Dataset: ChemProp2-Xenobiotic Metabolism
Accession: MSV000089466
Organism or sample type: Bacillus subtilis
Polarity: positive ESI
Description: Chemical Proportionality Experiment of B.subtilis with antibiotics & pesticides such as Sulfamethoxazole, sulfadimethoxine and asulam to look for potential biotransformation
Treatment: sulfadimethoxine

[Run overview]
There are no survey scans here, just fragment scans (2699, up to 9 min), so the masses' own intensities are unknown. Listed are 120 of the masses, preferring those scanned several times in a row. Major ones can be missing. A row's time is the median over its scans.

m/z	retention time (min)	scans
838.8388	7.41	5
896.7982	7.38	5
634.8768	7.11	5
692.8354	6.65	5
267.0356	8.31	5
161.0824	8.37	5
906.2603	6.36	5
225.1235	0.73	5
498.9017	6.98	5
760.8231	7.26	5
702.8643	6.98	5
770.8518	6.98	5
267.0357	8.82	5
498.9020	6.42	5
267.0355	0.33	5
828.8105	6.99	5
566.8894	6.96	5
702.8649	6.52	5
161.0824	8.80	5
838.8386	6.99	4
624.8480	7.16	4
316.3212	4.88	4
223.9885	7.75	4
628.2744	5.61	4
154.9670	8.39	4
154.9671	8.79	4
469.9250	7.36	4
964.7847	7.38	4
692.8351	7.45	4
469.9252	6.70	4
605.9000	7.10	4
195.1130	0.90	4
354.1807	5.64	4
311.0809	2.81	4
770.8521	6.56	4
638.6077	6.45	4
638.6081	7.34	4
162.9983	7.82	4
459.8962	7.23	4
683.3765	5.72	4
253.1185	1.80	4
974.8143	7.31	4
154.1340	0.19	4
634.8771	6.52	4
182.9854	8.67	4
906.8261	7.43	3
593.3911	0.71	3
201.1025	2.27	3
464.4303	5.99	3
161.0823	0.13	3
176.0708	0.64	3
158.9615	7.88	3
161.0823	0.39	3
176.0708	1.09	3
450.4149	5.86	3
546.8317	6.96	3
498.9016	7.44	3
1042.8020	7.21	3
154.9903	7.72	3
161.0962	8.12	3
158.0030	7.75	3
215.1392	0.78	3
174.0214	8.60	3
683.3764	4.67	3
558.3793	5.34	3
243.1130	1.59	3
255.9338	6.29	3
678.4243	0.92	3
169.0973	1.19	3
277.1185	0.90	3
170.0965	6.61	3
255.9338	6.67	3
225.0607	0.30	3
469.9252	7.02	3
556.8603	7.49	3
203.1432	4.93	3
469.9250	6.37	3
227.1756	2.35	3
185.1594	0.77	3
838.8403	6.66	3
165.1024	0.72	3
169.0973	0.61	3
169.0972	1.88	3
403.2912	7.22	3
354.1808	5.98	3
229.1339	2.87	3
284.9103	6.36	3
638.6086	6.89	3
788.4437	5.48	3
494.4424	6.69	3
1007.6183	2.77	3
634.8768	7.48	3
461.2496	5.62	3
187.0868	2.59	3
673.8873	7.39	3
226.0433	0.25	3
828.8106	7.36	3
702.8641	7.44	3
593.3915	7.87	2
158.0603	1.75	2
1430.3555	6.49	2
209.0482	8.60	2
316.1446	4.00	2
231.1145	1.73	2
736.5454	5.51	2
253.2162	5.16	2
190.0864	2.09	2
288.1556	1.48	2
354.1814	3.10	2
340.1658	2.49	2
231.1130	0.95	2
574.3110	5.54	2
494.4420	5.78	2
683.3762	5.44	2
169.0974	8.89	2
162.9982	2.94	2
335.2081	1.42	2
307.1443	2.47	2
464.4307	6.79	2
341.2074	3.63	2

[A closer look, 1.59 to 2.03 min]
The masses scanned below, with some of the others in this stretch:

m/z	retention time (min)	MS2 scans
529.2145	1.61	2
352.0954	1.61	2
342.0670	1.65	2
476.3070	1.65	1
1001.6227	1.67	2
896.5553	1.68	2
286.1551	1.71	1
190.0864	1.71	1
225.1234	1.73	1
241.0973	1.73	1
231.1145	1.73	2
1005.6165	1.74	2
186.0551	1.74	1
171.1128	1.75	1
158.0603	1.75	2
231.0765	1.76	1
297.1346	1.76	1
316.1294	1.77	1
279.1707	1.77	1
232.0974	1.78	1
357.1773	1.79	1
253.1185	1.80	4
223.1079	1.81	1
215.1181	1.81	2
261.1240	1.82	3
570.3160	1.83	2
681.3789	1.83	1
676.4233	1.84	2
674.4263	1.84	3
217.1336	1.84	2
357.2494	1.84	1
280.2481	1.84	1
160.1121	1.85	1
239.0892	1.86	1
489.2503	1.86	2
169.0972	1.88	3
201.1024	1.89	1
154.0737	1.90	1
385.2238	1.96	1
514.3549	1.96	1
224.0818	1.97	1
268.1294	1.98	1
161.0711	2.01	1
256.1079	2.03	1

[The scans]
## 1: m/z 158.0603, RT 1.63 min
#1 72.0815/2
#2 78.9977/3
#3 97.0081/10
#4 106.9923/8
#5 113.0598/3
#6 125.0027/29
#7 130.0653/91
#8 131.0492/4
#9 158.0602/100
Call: Best ion formula, uncertain: C10H8NO+.
Assigned peaks:
  m/z 158.0602 C10H8NO+ precursor
  m/z 131.0492 C9H7O+ (HCN lost)
  m/z 130.0653 C9H8N+ (CO lost)
Structure candidates for C10H9NO2 [M+H-H2O]+, most likely first:
  0.29 Indole-3-acetic acid, O=C(O)Cc1c[nH]c2ccccc12
  0.71 something else

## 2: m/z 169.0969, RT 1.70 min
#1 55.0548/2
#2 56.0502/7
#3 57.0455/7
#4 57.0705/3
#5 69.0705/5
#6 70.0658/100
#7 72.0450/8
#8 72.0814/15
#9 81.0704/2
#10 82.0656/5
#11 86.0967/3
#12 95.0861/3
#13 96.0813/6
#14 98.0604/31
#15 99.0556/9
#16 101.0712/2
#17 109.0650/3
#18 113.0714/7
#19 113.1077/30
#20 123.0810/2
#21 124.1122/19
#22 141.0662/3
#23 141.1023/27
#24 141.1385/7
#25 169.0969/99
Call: C8H13N2O2+; most likely C8H12N2O2 as [M+H]+. No structure assigned.
Assigned peaks:
  m/z 169.0969 C8H13N2O2+ precursor
  m/z 141.1023 C7H13N2O+ (CO lost)
  m/z 113.1077 C6H13N2+ (C2O2 lost)
  m/z 113.0714 C5H9N2O+ (C3H4O lost)
  m/z 99.0556 C4H7N2O+ (C4H6O lost)
  m/z 98.0604 C5H8NO+ (C3H5NO lost)
  m/z 96.0813 C6H10N+ (C2H3NO2 lost)
  m/z 82.0656 C5H8N+ (C3H5NO2 lost)
  m/z 72.0814 C4H10N+ (C4H3NO2 lost)
  m/z 72.0450 C3H6NO+ (C5H7NO lost)
  m/z 70.0658 C4H8N+ (C4H5NO2 lost)
  m/z 69.0705 C5H9+
  m/z 57.0455 C2H5N2+
  m/z 56.0502 C3H6N+
Structure candidates for C8H12N2O2 [M+H]+, most likely first:
  0.37 Cyclo(-Ala-Pro), CC1N=C(O)C2CCCN2C1=O
  0.03 3-methyl-6-propan-2-ylidenepiperazine-2,5-dione, CC(C)=C1NC(=O)C(C)NC1=O
  0.60 something else

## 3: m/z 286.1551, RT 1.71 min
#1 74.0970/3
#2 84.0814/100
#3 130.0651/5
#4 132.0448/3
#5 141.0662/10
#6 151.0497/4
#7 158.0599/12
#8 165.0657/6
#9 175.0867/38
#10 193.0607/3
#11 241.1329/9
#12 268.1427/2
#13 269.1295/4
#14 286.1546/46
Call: C16H20N3O2+; most likely C16H19N3O2 as [M+H]+. No structure assigned.
Assigned peaks:
  m/z 286.1546 C16H20N3O2+ precursor
  m/z 175.0867 C10H11N2O+
  m/z 165.0657 C8H9N2O2+
  m/z 158.0599 C10H8NO+
  m/z 141.0662 C6H9N2O2+
  m/z 130.0651 C9H8N+
  m/z 84.0814 C5H10N+
Structure candidates for C16H19N3O2 [M+H]+, most likely first:
  0.11 NC1(C(=O)NCc2cc(=O)[nH]c3ccccc23)CCCC1
  0.05 N-[(2-oxo-1H-quinolin-4-yl)methyl]piperidine-2-carboxamide, O=C(NCc1cc(=O)[nH]c2ccccc12)C1CCCCN1
  0.84 something else

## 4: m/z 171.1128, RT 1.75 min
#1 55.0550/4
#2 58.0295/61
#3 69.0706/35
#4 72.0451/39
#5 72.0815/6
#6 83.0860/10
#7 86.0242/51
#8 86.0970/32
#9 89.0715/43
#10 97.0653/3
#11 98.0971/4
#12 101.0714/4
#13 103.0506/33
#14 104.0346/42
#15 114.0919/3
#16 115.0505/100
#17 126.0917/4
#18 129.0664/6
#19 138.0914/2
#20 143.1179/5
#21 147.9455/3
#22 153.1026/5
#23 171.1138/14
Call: C8H15N2O2+; most likely C8H14N2O2 as [M+H]+. No structure assigned.
Assigned peaks:
  m/z 171.1138 C8H15N2O2+ precursor
  m/z 153.1026 C8H13N2O+ (H2O lost)
  m/z 143.1179 C7H15N2O+ (CO lost)
  m/z 129.0664 C5H9N2O2+ (C3H6 lost)
  m/z 126.0917 C7H12NO+ (CH3NO lost)
  m/z 115.0505 C4H7N2O2+ (C4H8 lost)
  m/z 103.0506 C3H7N2O2+ (C5H8 lost)
  m/z 89.0715 C3H9N2O+ (C5H6O lost)
  m/z 86.0970 C5H12N+ (C3H3NO2 lost)
  m/z 86.0242 C3H4NO2+ (C5H11N lost)
  m/z 83.0860 C6H11+ (C2H4N2O2 lost)
  m/z 72.0815 C4H10N+ (C4H5NO2 lost)
  m/z 72.0451 C3H6NO+ (C5H9NO lost)
  m/z 69.0706 C5H9+
  m/z 58.0295 C2H4NO+
  m/z 55.0550 C4H7+

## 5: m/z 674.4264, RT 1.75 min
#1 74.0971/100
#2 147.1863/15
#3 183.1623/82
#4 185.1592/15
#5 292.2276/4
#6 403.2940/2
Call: Ranked ion formulas (unconfirmed): C38H60NO9+ 0.55. If right, neutral C38H59NO9, [M+H]+. Assuming C38H60NO9+: assigned ions: 292.2276 C18H30NO2+, 74.0971 C4H12N+. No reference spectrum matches.

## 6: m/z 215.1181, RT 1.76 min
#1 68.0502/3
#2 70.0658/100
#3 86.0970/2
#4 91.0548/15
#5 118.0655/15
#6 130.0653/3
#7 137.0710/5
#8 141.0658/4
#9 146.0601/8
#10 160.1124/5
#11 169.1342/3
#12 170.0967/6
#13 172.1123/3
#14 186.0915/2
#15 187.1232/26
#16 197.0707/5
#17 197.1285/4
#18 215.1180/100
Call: C13H15N2O+; most likely C13H14N2O as [M+H]+. No structure assigned.
Assigned peaks:
  m/z 215.1180 C13H15N2O+ precursor
  m/z 187.1232 C12H15N2+ (CO lost)
  m/z 170.0967 C12H12N+ (CH3NO lost)
  m/z 160.1124 C11H14N+ (C2HNO lost)
  m/z 146.0601 C9H8NO+ (C4H7N lost)
  m/z 137.0710 C7H9N2O+ (C6H6 lost)
  m/z 118.0655 C8H8N+ (C5H7NO lost)
  m/z 91.0548 C7H7+
  m/z 70.0658 C4H8N+
Structure candidates for C13H14N2O [M+H]+, most likely first:
  0.09 C#Cc1ccccc1NC(=O)C1CCCN1 (in silico)
  0.04 O=C1NC(=Cc2ccccc2)N2CCCC12 (in silico)
  0.87 something else

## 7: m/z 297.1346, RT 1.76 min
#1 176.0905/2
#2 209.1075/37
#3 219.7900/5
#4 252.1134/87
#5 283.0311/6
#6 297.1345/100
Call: Best ion formula, uncertain: C16H17N4O2+.
Assigned peaks:
  m/z 297.1345 C16H17N4O2+ precursor
  m/z 252.1134 C15H14N3O+ (CH3NO lost)
  m/z 209.1075 C14H13N2+ (C2H4N2O2 lost)

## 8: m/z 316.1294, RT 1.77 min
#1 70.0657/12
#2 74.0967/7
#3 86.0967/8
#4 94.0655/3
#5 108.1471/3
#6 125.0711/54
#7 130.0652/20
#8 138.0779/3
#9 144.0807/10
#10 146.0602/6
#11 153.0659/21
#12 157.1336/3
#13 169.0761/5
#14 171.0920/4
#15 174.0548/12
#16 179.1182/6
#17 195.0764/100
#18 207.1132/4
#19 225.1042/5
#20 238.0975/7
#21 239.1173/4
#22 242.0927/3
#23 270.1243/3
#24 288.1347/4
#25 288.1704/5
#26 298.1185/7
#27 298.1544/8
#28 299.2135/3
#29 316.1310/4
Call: C16H18N3O4+; most likely C16H17N3O4 as [M+H]+. No structure assigned.
Assigned peaks:
  m/z 316.1310 C16H18N3O4+ precursor
  m/z 298.1185 C16H16N3O3+ (H2O lost)
  m/z 238.0975 C14H12N3O+ (C2H6O3 lost)
  m/z 207.1132 C11H15N2O2+
  m/z 195.0764 C9H11N2O3+
  m/z 179.1182 C10H15N2O+
  m/z 174.0548 C10H8NO2+
  m/z 171.0920 C11H11N2+
  m/z 169.0761 C11H9N2+
  m/z 153.0659 C7H9N2O2+
  m/z 146.0602 C9H8NO+
  m/z 144.0807 C10H10N+
  m/z 130.0652 C9H8N+
  m/z 125.0711 C6H9N2O+
  m/z 86.0967 C5H12N+
  m/z 74.0967 C4H12N+
  m/z 70.0657 C4H8N+
Structure candidates for C16H17N3O4 [M+H]+, most likely first:
  0.09 Asperochramide D, O=C1NC(CC2(O)C(=O)Nc3ccccc32)C(=O)N2CCCC12
  0.03 Maremycin D2, C=C1NC(=O)C(C(C)C2(O)C(=O)N(C)c3ccccc32)NC1=O
  0.88 something else

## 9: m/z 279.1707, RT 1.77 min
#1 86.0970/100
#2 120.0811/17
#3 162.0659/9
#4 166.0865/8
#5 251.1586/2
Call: Tentatively H-Leu-Phe-OH, CC(C)CC(N)C(=O)NC(Cc1ccccc1)C(=O)O or a related isomer (C15H22N2O3, [M+H]+). Class: Carboxylic acids and derivatives.
Assigned peaks:
  m/z 166.0865 C9H12NO2+
  m/z 120.0811 C8H10N+
  m/z 86.0970 C5H12N+

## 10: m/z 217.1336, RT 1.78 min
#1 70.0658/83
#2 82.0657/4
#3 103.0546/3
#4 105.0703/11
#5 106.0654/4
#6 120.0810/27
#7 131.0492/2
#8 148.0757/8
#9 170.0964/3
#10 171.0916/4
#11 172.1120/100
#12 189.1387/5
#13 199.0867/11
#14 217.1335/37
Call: C13H17N2O+; most likely C13H16N2O as [M+H]+. No structure assigned.
Assigned peaks:
  m/z 217.1335 C13H17N2O+ precursor
  m/z 189.1387 C12H17N2+ (CO lost)
  m/z 172.1120 C12H14N+ (CH3NO lost)
  m/z 148.0757 C9H10NO+ (C4H7N lost)
  m/z 120.0810 C8H10N+ (C5H7NO lost)
  m/z 105.0703 C8H9+
  m/z 82.0657 C5H8N+
  m/z 70.0658 C4H8N+

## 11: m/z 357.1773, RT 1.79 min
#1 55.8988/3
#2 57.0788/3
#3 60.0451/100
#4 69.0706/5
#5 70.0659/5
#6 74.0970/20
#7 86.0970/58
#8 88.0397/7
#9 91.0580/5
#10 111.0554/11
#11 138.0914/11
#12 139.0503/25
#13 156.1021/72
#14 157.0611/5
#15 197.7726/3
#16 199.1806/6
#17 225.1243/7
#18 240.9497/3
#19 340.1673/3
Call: Small ions: 156.1021 C8H14NO2+, 139.0503 C6H7N2O2+, 138.0914 C8H12NO+, 111.0554 C5H7N2O+, 88.0397 C3H6NO2+, 86.0970 C5H12N+, 74.0970 C4H12N+. Possible markers: 86.0970 (leucine or isoleucine immonium). No formula scored well. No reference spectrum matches.

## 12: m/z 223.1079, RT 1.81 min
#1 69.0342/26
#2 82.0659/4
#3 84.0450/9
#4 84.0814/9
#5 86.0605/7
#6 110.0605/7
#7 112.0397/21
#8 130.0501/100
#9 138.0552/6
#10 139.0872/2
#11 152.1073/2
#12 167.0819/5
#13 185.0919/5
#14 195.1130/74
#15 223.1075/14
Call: Best ion formula, uncertain: C11H15N2O3+.
Assigned peaks:
  m/z 223.1075 C11H15N2O3+ precursor
  m/z 195.1130 C10H15N2O2+ (CO lost)
  m/z 185.0919 C8H13N2O3+ (C3H2 lost)
  m/z 167.0819 C8H11N2O2+ (C3H4O lost)
  m/z 138.0552 C7H8NO2+ (C4H7NO lost)
  m/z 130.0501 C5H8NO3+ (C6H7N lost)
  m/z 112.0397 C5H6NO2+
  m/z 110.0605 C6H8NO+
  m/z 86.0605 C4H8NO+
  m/z 84.0814 C5H10N+
  m/z 84.0450 C4H6NO+
  m/z 69.0342 C4H5O+

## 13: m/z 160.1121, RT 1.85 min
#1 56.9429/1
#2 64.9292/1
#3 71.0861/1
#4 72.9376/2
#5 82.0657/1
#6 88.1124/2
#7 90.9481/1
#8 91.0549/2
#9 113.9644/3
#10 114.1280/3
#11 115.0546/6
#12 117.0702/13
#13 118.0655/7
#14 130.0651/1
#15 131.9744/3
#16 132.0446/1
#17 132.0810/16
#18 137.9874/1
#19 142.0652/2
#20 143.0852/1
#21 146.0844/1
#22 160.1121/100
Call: The ion is C11H14N+.
Assigned peaks:
  m/z 160.1121 C11H14N+ precursor
  m/z 143.0852 C11H11+ (NH3 lost)
  m/z 132.0810 C9H10N+ (C2H4 lost)
  m/z 130.0651 C9H8N+ (C2H6 lost)
  m/z 118.0655 C8H8N+ (C3H6 lost)
  m/z 117.0702 C9H9+ (C2H5N lost)
  m/z 115.0546 C9H7+ (C2H7N lost)
  m/z 91.0549 C7H7+ (C4H7N lost)
  m/z 82.0657 C5H8N+ (C6H6 lost)
  m/z 71.0861 C5H11+ (C6H3N lost)

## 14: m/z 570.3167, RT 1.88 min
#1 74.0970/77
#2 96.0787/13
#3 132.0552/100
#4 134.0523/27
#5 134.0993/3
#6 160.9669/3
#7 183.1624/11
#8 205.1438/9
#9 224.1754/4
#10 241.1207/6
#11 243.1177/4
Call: Small ions: 74.0970 C4H12N+. Ranked ion formulas (unconfirmed): C27H50NNaO8P+ 0.33. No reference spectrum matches.

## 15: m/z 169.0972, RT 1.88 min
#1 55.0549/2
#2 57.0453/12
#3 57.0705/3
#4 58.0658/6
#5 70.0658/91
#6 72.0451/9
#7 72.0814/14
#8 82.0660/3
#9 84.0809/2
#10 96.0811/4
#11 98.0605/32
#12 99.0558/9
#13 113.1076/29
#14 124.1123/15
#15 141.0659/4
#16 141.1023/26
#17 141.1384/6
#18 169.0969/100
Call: Tentatively Cyclo(-Ala-Pro), CC1N=C(O)C2CCCN2C1=O (C8H12N2O2, [M+H]+).
Assigned peaks:
  m/z 169.0969 C8H13N2O2+ precursor
  m/z 141.1023 C7H13N2O+ (CO lost)
  m/z 141.0659 C6H9N2O2+ (C2H4 lost)
  m/z 113.1076 C6H13N2+ (C2O2 lost)
  m/z 99.0558 C4H7N2O+ (C4H6O lost)
  m/z 98.0605 C5H8NO+ (C3H5NO lost)
  m/z 96.0811 C6H10N+ (C2H3NO2 lost)
  m/z 72.0814 C4H10N+ (C4H3NO2 lost)
  m/z 72.0451 C3H6NO+ (C5H7NO lost)
  m/z 70.0658 C4H8N+ (C4H5NO2 lost)
  m/z 58.0658 C3H8N+
  m/z 57.0453 C2H5N2+
Structure candidates for C8H12N2O2 [M+H]+, most likely first:
  0.64 Cyclo(-Ala-Pro), CC1N=C(O)C2CCCN2C1=O
  0.03 3-methyl-6-propan-2-ylidenepiperazine-2,5-dione, CC(C)=C1NC(=O)C(C)NC1=O
  0.33 something else

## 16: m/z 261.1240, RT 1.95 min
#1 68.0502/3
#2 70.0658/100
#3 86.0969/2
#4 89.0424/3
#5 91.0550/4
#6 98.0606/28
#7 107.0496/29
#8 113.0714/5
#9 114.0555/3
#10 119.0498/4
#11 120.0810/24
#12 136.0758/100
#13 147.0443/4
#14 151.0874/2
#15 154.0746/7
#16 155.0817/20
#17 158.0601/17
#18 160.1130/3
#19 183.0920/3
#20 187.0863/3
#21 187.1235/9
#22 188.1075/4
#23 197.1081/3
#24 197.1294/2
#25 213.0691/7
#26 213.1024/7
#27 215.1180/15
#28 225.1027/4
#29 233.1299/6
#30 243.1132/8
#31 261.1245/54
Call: Likely cyclo(tyrosyl-prolyl), O=C1NC(Cc2ccc(O)cc2)C(=O)N2CCCC12 or a close isomer (C14H16N2O3, [M+H]+).
Assigned peaks:
  m/z 261.1245 C14H17N2O3+ precursor
  m/z 243.1132 C14H15N2O2+ (H2O lost)
  m/z 233.1299 C13H17N2O2+ (CO lost)
  m/z 225.1027 C14H13N2O+ (2 H2O lost)
  m/z 215.1180 C13H15N2O+ (CH2O2 lost)
  m/z 213.1024 C13H13N2O+ (CH4O2 lost)
  m/z 188.1075 C12H14NO+ (C2H3NO2 lost)
  m/z 187.1235 C12H15N2+ (C2H2O3 lost)
  m/z 158.0601 C10H8NO+
  m/z 155.0817 C7H11N2O2+
  m/z 136.0758 C8H10NO+
  m/z 120.0810 C8H10N+
  m/z 119.0498 C8H7O+
  m/z 113.0714 C5H9N2O+
  m/z 107.0496 C7H7O+
  m/z 98.0606 C5H8NO+
  m/z 91.0550 C7H7+
  m/z 70.0658 C4H8N+

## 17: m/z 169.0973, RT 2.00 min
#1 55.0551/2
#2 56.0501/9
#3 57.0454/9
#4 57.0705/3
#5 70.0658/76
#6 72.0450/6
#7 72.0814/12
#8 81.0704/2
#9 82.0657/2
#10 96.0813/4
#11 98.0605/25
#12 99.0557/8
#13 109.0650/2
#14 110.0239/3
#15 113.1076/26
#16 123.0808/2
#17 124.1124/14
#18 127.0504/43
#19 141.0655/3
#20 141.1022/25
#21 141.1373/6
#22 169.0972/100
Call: Tentatively Cyclo(-Ala-Pro), CC1N=C(O)C2CCCN2C1=O (C8H12N2O2, [M+H]+).
Assigned peaks:
  m/z 169.0972 C8H13N2O2+ precursor
  m/z 141.1022 C7H13N2O+ (CO lost)
  m/z 141.0655 C6H9N2O2+ (C2H4 lost)
  m/z 127.0504 C5H7N2O2+ (C3H6 lost)
  m/z 113.1076 C6H13N2+ (C2O2 lost)
  m/z 110.0239 C5H4NO2+ (C3H9N lost)
  m/z 99.0557 C4H7N2O+ (C4H6O lost)
  m/z 98.0605 C5H8NO+ (C3H5NO lost)
  m/z 96.0813 C6H10N+ (C2H3NO2 lost)
  m/z 72.0814 C4H10N+ (C4H3NO2 lost)
  m/z 72.0450 C3H6NO+ (C5H7NO lost)
  m/z 70.0658 C4H8N+ (C4H5NO2 lost)
  m/z 57.0705 C4H9+
  m/z 57.0454 C2H5N2+
  m/z 56.0501 C3H6N+
Structure candidates for C8H12N2O2 [M+H]+, most likely first:
  0.62 Cyclo(-Ala-Pro), CC1N=C(O)C2CCCN2C1=O
  0.03 3-methyl-6-propan-2-ylidenepiperazine-2,5-dione, CC(C)=C1NC(=O)C(C)NC1=O
  0.35 something else

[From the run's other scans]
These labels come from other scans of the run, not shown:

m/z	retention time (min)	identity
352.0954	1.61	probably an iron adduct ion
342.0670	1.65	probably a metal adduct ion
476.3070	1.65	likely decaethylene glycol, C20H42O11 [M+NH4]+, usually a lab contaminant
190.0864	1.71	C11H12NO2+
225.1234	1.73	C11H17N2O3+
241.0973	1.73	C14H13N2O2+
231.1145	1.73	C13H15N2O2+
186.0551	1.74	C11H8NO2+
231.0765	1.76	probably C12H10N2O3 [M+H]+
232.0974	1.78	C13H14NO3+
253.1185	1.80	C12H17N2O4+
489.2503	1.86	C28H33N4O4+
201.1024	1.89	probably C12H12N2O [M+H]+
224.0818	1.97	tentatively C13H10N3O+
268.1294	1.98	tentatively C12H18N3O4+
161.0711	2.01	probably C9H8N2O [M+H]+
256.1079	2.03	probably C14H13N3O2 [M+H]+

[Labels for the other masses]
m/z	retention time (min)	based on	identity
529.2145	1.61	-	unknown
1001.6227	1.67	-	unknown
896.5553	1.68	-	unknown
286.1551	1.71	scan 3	probably C16H19N3O2 [M+H]+
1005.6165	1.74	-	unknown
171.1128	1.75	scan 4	probably C8H14N2O2 [M+H]+
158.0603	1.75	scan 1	tentatively C10H8NO+
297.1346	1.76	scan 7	tentatively C16H17N4O2+
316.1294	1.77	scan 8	probably C16H17N3O4 [M+H]+
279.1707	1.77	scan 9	tentatively H-Leu-Phe-OH or an isomer, C15H22N2O3 [M+H]+
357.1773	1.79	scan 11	unknown
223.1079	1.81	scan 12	tentatively C11H15N2O3+
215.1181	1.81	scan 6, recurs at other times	probably C13H14N2O [M+H]+ (perhaps background, or a peak's tail)
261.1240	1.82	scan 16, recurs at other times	likely cyclo(tyrosyl-prolyl) or an isomer, C14H16N2O3 [M+H]+ (perhaps background, or a peak's tail)
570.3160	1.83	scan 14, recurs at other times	unknown (perhaps background, or a peak's tail)
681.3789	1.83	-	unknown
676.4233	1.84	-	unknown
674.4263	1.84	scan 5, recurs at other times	unknown (perhaps background, or a peak's tail)
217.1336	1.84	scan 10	probably C13H16N2O [M+H]+
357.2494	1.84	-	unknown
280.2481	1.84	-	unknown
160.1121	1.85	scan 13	C11H14N+
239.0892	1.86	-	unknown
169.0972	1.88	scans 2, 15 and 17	tentatively Cyclo(-Ala-Pro), C8H12N2O2 [M+H]+
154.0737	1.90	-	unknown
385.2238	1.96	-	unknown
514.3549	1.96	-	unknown